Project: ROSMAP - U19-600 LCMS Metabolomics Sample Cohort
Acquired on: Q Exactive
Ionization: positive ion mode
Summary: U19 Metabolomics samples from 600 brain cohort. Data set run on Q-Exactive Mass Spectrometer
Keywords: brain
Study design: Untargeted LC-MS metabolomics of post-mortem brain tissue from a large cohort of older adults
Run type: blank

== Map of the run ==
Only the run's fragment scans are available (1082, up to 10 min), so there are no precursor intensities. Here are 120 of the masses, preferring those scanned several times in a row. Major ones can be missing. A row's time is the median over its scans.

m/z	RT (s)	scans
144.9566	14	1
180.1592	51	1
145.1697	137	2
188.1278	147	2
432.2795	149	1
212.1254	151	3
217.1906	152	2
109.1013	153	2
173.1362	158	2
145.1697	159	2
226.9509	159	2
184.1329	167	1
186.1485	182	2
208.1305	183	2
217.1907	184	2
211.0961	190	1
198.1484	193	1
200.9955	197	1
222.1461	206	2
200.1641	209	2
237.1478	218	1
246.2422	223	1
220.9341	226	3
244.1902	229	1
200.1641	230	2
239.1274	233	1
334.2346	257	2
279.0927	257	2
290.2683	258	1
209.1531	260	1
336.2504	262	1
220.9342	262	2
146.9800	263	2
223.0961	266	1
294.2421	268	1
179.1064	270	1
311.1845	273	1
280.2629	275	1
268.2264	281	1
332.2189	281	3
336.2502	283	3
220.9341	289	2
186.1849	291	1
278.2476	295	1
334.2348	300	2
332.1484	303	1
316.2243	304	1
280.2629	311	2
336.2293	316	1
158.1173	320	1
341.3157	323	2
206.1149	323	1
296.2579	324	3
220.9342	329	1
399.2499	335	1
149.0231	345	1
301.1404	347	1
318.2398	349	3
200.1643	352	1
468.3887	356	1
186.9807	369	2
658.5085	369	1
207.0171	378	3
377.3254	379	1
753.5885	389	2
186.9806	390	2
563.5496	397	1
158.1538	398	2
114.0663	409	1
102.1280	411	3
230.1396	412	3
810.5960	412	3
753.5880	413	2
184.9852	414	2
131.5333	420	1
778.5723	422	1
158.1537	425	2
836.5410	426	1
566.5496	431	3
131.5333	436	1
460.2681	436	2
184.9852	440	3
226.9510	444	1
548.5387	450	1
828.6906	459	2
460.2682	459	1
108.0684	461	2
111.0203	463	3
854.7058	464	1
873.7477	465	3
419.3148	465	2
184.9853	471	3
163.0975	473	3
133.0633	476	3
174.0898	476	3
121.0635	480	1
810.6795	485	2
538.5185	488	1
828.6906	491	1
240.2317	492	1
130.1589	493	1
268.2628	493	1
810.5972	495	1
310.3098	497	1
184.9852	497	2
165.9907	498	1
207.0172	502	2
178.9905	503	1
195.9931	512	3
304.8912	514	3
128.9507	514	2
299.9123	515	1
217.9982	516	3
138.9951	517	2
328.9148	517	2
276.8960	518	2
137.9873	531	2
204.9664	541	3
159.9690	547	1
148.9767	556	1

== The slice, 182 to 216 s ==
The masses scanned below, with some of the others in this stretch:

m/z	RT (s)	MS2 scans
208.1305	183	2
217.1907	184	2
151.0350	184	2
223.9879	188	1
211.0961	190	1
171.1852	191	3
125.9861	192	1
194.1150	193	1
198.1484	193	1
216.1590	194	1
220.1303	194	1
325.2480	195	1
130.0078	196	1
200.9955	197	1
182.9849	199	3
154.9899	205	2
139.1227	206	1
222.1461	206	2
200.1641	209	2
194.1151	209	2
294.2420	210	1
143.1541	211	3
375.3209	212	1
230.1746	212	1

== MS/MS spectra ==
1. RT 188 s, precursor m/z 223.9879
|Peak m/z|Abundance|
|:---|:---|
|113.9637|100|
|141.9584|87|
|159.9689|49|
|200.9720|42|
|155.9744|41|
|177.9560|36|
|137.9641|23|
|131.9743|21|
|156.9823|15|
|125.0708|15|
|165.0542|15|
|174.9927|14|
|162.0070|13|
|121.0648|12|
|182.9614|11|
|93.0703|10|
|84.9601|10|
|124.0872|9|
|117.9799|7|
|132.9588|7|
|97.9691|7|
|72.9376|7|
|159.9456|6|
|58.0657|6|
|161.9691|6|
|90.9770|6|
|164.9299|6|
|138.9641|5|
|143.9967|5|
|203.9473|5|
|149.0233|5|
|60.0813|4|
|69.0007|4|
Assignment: Likely inorganic or metal-containing ion.

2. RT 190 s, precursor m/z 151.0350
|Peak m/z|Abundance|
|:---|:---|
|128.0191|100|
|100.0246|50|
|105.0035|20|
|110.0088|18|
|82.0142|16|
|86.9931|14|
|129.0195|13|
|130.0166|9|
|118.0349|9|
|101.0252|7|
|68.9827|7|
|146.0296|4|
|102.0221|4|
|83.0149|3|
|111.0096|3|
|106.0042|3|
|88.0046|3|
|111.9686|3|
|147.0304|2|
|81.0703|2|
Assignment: Likely magnesium adduct ion: MgC5H7N2O2+.

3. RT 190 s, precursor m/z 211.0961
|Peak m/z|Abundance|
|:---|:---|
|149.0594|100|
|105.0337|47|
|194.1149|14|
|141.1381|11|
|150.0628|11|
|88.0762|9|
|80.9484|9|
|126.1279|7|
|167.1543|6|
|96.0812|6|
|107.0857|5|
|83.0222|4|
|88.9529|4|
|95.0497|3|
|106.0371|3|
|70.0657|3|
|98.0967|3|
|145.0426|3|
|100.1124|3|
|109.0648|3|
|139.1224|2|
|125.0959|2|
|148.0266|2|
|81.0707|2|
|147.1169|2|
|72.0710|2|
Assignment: Ion C11H15O4+, likely [M+H]+ of C11H14O4; structure open. This scan alone may not settle the call.
Assigned peaks: 105.0337: C7H5O+; 107.0857: C8H11+; 149.0594: C9H9O2+
Chance of each structure for C11H14O4 [M+H]+: 2-(2-Hydroxyethoxy)ethyl benzoate, O=C(OCCOCCO)c1ccccc1 0.34; 2-(methoxymethoxy)ethyl benzoate, COCOCCOC(=O)c1ccccc1 0.15; other 0.51

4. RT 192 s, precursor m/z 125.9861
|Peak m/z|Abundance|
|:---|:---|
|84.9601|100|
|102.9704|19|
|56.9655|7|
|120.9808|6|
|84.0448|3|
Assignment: Likely calcium adduct ion: CaC3H4NO2+.

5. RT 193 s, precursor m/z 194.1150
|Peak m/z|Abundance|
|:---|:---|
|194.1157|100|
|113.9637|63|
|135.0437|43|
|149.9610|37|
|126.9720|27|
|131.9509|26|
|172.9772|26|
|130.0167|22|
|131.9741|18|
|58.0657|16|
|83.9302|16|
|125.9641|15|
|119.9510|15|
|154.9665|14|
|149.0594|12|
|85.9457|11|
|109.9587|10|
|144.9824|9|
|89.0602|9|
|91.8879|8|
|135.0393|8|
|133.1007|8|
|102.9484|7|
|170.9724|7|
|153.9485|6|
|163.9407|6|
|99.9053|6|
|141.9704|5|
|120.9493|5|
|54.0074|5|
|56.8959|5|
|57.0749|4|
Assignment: Likely inorganic or metal-containing ion. This scan alone may not settle the call.

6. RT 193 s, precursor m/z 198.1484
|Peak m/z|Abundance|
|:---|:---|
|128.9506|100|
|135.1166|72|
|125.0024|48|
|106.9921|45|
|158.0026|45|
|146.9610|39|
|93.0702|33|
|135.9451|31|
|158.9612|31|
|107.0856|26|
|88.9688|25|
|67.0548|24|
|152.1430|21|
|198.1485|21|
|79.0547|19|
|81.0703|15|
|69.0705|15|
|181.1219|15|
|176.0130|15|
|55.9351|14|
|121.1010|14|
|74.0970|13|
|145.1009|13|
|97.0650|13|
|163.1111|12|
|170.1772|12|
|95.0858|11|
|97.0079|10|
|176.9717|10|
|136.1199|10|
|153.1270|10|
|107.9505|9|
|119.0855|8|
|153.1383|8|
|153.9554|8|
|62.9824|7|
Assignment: Best ion formula, uncertain: C11H20NO2+. Much of the strong signal is not assigned to this ion.

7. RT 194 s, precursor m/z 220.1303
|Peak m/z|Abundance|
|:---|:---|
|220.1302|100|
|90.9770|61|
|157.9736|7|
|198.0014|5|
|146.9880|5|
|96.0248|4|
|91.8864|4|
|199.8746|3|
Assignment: Likely inorganic or metal-containing ion. This scan alone may not settle the call.

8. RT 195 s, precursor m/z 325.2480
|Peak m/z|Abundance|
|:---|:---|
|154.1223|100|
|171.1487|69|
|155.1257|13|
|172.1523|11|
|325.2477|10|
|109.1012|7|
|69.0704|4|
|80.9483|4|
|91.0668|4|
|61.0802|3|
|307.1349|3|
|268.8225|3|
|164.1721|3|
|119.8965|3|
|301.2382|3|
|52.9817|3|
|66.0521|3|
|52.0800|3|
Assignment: Ion C18H33N2O3+, likely [M+H]+ of C18H32N2O3; structure open. This scan alone may not settle the call.
Assigned peaks: 69.0704: C5H9+; 109.1012: C8H13+; 154.1223: C9H16NO+; 171.1487: C9H19N2O+; 325.2477: C18H33N2O3+ (precursor)

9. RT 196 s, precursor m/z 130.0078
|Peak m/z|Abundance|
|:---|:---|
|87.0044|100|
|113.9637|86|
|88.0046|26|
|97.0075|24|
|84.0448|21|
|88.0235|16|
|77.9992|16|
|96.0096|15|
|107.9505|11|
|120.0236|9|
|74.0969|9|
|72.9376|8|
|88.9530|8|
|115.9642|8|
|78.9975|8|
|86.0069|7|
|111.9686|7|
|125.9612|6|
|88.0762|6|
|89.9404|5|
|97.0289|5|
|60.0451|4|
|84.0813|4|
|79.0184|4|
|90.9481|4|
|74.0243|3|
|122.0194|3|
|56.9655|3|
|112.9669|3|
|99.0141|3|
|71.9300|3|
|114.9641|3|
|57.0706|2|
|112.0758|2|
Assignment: Not annotated.

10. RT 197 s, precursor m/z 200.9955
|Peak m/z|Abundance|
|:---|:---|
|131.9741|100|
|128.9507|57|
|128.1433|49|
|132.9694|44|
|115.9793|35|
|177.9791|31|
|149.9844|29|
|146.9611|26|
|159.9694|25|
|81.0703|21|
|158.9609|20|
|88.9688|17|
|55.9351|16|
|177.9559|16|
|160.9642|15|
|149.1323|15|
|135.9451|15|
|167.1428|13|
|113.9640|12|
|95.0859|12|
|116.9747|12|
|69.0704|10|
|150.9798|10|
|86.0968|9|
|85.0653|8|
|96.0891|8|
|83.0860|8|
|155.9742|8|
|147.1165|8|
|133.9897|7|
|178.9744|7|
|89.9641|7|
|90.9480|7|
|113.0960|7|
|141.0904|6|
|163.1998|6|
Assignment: Likely inorganic or metal-containing ion.

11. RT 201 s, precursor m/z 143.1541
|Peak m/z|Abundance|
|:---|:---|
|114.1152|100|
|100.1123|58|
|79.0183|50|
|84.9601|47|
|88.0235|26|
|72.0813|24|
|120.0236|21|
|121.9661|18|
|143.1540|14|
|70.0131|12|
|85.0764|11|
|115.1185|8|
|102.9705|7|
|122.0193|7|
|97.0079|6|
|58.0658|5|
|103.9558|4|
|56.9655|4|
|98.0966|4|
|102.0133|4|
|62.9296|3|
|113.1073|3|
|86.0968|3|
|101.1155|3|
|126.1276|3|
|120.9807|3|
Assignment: Ion C8H19N2+, likely [M+H]+ of C8H18N2; structure open.
Assigned peaks: 58.0658: C3H8N+; 72.0813: C4H10N+; 85.0764: C4H9N2+; 100.1123: C6H14N+; 143.1540: C8H19N2+ (precursor)

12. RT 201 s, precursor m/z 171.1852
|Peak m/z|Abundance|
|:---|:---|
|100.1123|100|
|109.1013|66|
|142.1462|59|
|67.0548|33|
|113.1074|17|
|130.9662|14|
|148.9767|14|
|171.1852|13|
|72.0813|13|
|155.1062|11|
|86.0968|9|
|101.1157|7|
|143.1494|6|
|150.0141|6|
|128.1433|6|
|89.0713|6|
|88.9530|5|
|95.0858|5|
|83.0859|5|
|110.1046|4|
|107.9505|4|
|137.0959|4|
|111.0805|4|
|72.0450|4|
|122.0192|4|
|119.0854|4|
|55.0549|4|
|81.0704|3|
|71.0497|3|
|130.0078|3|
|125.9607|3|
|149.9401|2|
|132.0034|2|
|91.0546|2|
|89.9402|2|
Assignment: Ion C10H23N2+, likely [M+H]+ of C10H22N2; structure open.
Assigned peaks: 67.0548: C5H7+; 72.0813: C4H10N+; 83.0859: C6H11+; 86.0968: C5H12N+; 100.1123: C6H14N+; 113.1074: C6H13N2+; 128.1433: C8H18N+; 171.1852: C10H23N2+ (precursor)

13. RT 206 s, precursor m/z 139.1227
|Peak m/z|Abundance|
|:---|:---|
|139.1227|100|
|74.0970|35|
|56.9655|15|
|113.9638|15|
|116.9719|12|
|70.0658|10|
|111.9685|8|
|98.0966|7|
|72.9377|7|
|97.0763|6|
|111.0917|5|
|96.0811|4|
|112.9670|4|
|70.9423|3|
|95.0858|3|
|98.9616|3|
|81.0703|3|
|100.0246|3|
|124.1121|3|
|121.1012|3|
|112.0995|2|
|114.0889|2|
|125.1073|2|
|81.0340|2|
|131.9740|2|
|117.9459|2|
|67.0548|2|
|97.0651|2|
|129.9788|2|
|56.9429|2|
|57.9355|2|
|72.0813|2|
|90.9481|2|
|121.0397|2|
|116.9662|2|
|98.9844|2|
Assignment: Best ion formula, uncertain: C8H15N2+. The call may need more than this one scan.
Assigned peaks: 67.0548: C5H7+; 70.0658: C4H8N+; 72.0813: C4H10N+; 74.0970: C4H12N+; 81.0703: C6H9+; 95.0858: C7H11+; 96.0811: C6H10N+; 97.0763: C5H9N2+; 98.0966: C6H12N+; 111.0917: C6H11N2+; 125.1073: C7H13N2+; 139.1227: C8H15N2+ (precursor)

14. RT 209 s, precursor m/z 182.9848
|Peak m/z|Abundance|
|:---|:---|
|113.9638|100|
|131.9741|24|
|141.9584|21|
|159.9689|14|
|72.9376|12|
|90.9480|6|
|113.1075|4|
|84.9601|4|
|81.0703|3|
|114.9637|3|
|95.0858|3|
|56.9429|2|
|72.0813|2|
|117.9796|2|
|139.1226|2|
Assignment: Likely inorganic or metal-containing ion.

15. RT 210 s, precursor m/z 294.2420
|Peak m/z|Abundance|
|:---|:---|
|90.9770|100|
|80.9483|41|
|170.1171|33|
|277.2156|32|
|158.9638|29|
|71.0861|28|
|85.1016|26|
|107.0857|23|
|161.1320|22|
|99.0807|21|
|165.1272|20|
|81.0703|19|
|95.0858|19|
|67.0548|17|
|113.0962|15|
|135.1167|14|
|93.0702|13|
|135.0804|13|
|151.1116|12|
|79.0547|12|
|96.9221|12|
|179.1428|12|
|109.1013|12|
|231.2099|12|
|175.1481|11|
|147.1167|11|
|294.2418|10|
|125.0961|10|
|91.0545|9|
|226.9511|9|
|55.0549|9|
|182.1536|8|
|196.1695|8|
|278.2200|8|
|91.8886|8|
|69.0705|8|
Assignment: Best ion formula, uncertain: C18H32NO2+.
Assigned peaks: 55.0549: C4H7+; 67.0548: C5H7+; 69.0705: C5H9+; 71.0861: C5H11+; 79.0547: C6H7+; 81.0703: C6H9+; 85.1016: C6H13+; 91.0545: C7H7+; 93.0702: C7H9+; 95.0858: C7H11+; 99.0807: C6H11O+; 107.0857: C8H11+; 109.1013: C8H13+; 113.0962: C7H13O+; 125.0961: C8H13O+; 135.0804: C9H11O+; 135.1167: C10H15+; 147.1167: C11H15+; 151.1116: C10H15O+; 161.1320: C12H17+; 165.1272: C11H17O+; 170.1171: C9H16NO2+; 175.1481: C13H19+; 179.1428: C12H19O+; 182.1536: C11H20NO+; 196.1695: C12H22NO+; 277.2156: C18H29O2+; 294.2418: C18H32NO2+ (precursor)
Chance of each structure for C18H28O2 [M+NH4]+: Bolandiol, CC12CCC3C4CCC(O)C=C4CCC3C1CCC2O 0.07; 19 norandrosterone, CC12CCC3C4CCC(O)CC4CCC3C1CCC2=O 0.03; other 0.90

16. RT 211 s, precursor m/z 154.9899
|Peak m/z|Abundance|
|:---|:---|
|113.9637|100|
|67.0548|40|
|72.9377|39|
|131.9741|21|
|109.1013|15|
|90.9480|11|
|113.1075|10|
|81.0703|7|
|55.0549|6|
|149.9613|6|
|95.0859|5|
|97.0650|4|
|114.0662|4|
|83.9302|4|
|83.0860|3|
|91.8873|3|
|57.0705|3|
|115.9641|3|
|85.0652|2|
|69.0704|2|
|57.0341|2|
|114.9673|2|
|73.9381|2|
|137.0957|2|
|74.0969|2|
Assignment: Likely iron adduct ion: FeC4H7N2O+.

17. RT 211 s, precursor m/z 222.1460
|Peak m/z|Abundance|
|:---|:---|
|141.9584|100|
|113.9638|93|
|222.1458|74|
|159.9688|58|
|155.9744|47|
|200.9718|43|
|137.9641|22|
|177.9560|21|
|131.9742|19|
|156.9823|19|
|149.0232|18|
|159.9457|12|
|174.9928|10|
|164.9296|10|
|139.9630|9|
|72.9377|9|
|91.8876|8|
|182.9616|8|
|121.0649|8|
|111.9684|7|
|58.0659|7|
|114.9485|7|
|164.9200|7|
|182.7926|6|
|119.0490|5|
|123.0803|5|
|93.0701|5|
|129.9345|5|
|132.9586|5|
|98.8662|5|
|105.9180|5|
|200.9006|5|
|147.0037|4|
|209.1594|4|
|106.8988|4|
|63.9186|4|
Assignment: Likely inorganic or metal-containing ion.

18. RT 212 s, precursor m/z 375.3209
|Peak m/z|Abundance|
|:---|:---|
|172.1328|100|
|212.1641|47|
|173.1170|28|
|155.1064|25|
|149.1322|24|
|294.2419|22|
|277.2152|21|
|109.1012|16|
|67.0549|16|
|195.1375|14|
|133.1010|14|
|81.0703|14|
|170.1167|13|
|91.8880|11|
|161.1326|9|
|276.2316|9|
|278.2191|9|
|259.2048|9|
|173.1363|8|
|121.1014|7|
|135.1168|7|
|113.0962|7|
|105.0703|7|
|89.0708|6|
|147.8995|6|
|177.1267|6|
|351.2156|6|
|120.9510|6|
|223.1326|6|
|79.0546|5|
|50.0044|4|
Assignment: Formula candidates: C20H43N2O4+, score 0.41.

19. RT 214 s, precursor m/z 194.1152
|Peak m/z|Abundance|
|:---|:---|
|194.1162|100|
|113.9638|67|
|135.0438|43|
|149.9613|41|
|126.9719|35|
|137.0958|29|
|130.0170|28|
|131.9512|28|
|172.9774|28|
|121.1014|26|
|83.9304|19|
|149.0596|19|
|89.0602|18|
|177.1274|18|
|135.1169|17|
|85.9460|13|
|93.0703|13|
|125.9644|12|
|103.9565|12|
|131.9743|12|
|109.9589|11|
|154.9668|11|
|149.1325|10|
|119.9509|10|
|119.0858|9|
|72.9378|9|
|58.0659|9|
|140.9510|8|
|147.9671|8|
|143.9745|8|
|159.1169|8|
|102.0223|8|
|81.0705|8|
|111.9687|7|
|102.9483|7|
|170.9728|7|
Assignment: Likely inorganic or metal-containing ion. This scan alone may not settle the call.

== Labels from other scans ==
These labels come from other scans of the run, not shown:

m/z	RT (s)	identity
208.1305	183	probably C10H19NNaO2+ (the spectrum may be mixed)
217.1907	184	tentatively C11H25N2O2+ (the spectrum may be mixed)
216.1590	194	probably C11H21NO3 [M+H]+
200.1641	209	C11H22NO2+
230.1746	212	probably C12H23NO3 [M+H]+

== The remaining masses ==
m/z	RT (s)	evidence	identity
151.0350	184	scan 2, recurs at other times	probably a magnesium adduct ion (perhaps background, or a peak's tail)
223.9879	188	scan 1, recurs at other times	probably an inorganic or metal-containing ion (perhaps background, or a peak's tail)
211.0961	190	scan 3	probably C11H14O4 [M+H]+
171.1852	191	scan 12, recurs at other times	probably C10H22N2 [M+H]+ (perhaps background, or a peak's tail)
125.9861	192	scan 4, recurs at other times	probably a calcium adduct ion (perhaps background, or a peak's tail)
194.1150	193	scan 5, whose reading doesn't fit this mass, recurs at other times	unknown (perhaps background, or a peak's tail)
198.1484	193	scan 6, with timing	probably [M+H-H2O]+ of the molecule that gives 216.1590 (C11H21NO3)
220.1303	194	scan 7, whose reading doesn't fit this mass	unknown
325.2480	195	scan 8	probably C18H32N2O3 [M+H]+
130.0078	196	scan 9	unknown
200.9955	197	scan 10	probably an inorganic or metal-containing ion
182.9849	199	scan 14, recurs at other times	probably an inorganic or metal-containing ion (perhaps background, or a peak's tail)
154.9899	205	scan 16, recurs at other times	probably an iron adduct ion (perhaps background, or a peak's tail)
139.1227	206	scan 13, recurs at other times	tentatively C8H15N2+ (perhaps background, or a peak's tail)
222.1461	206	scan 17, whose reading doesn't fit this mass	unknown
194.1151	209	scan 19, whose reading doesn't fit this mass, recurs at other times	unknown (perhaps background, or a peak's tail)
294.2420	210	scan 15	tentatively C18H32NO2+
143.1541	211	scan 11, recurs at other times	probably C8H18N2 [M+H]+ (perhaps background, or a peak's tail)
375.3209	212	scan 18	unknown

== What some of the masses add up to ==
- At 194 s, 2 masses probably come from one molecule, C11H21NO3: 216.1590 [M+H]+ and 198.1484 [M+H-H2O]+.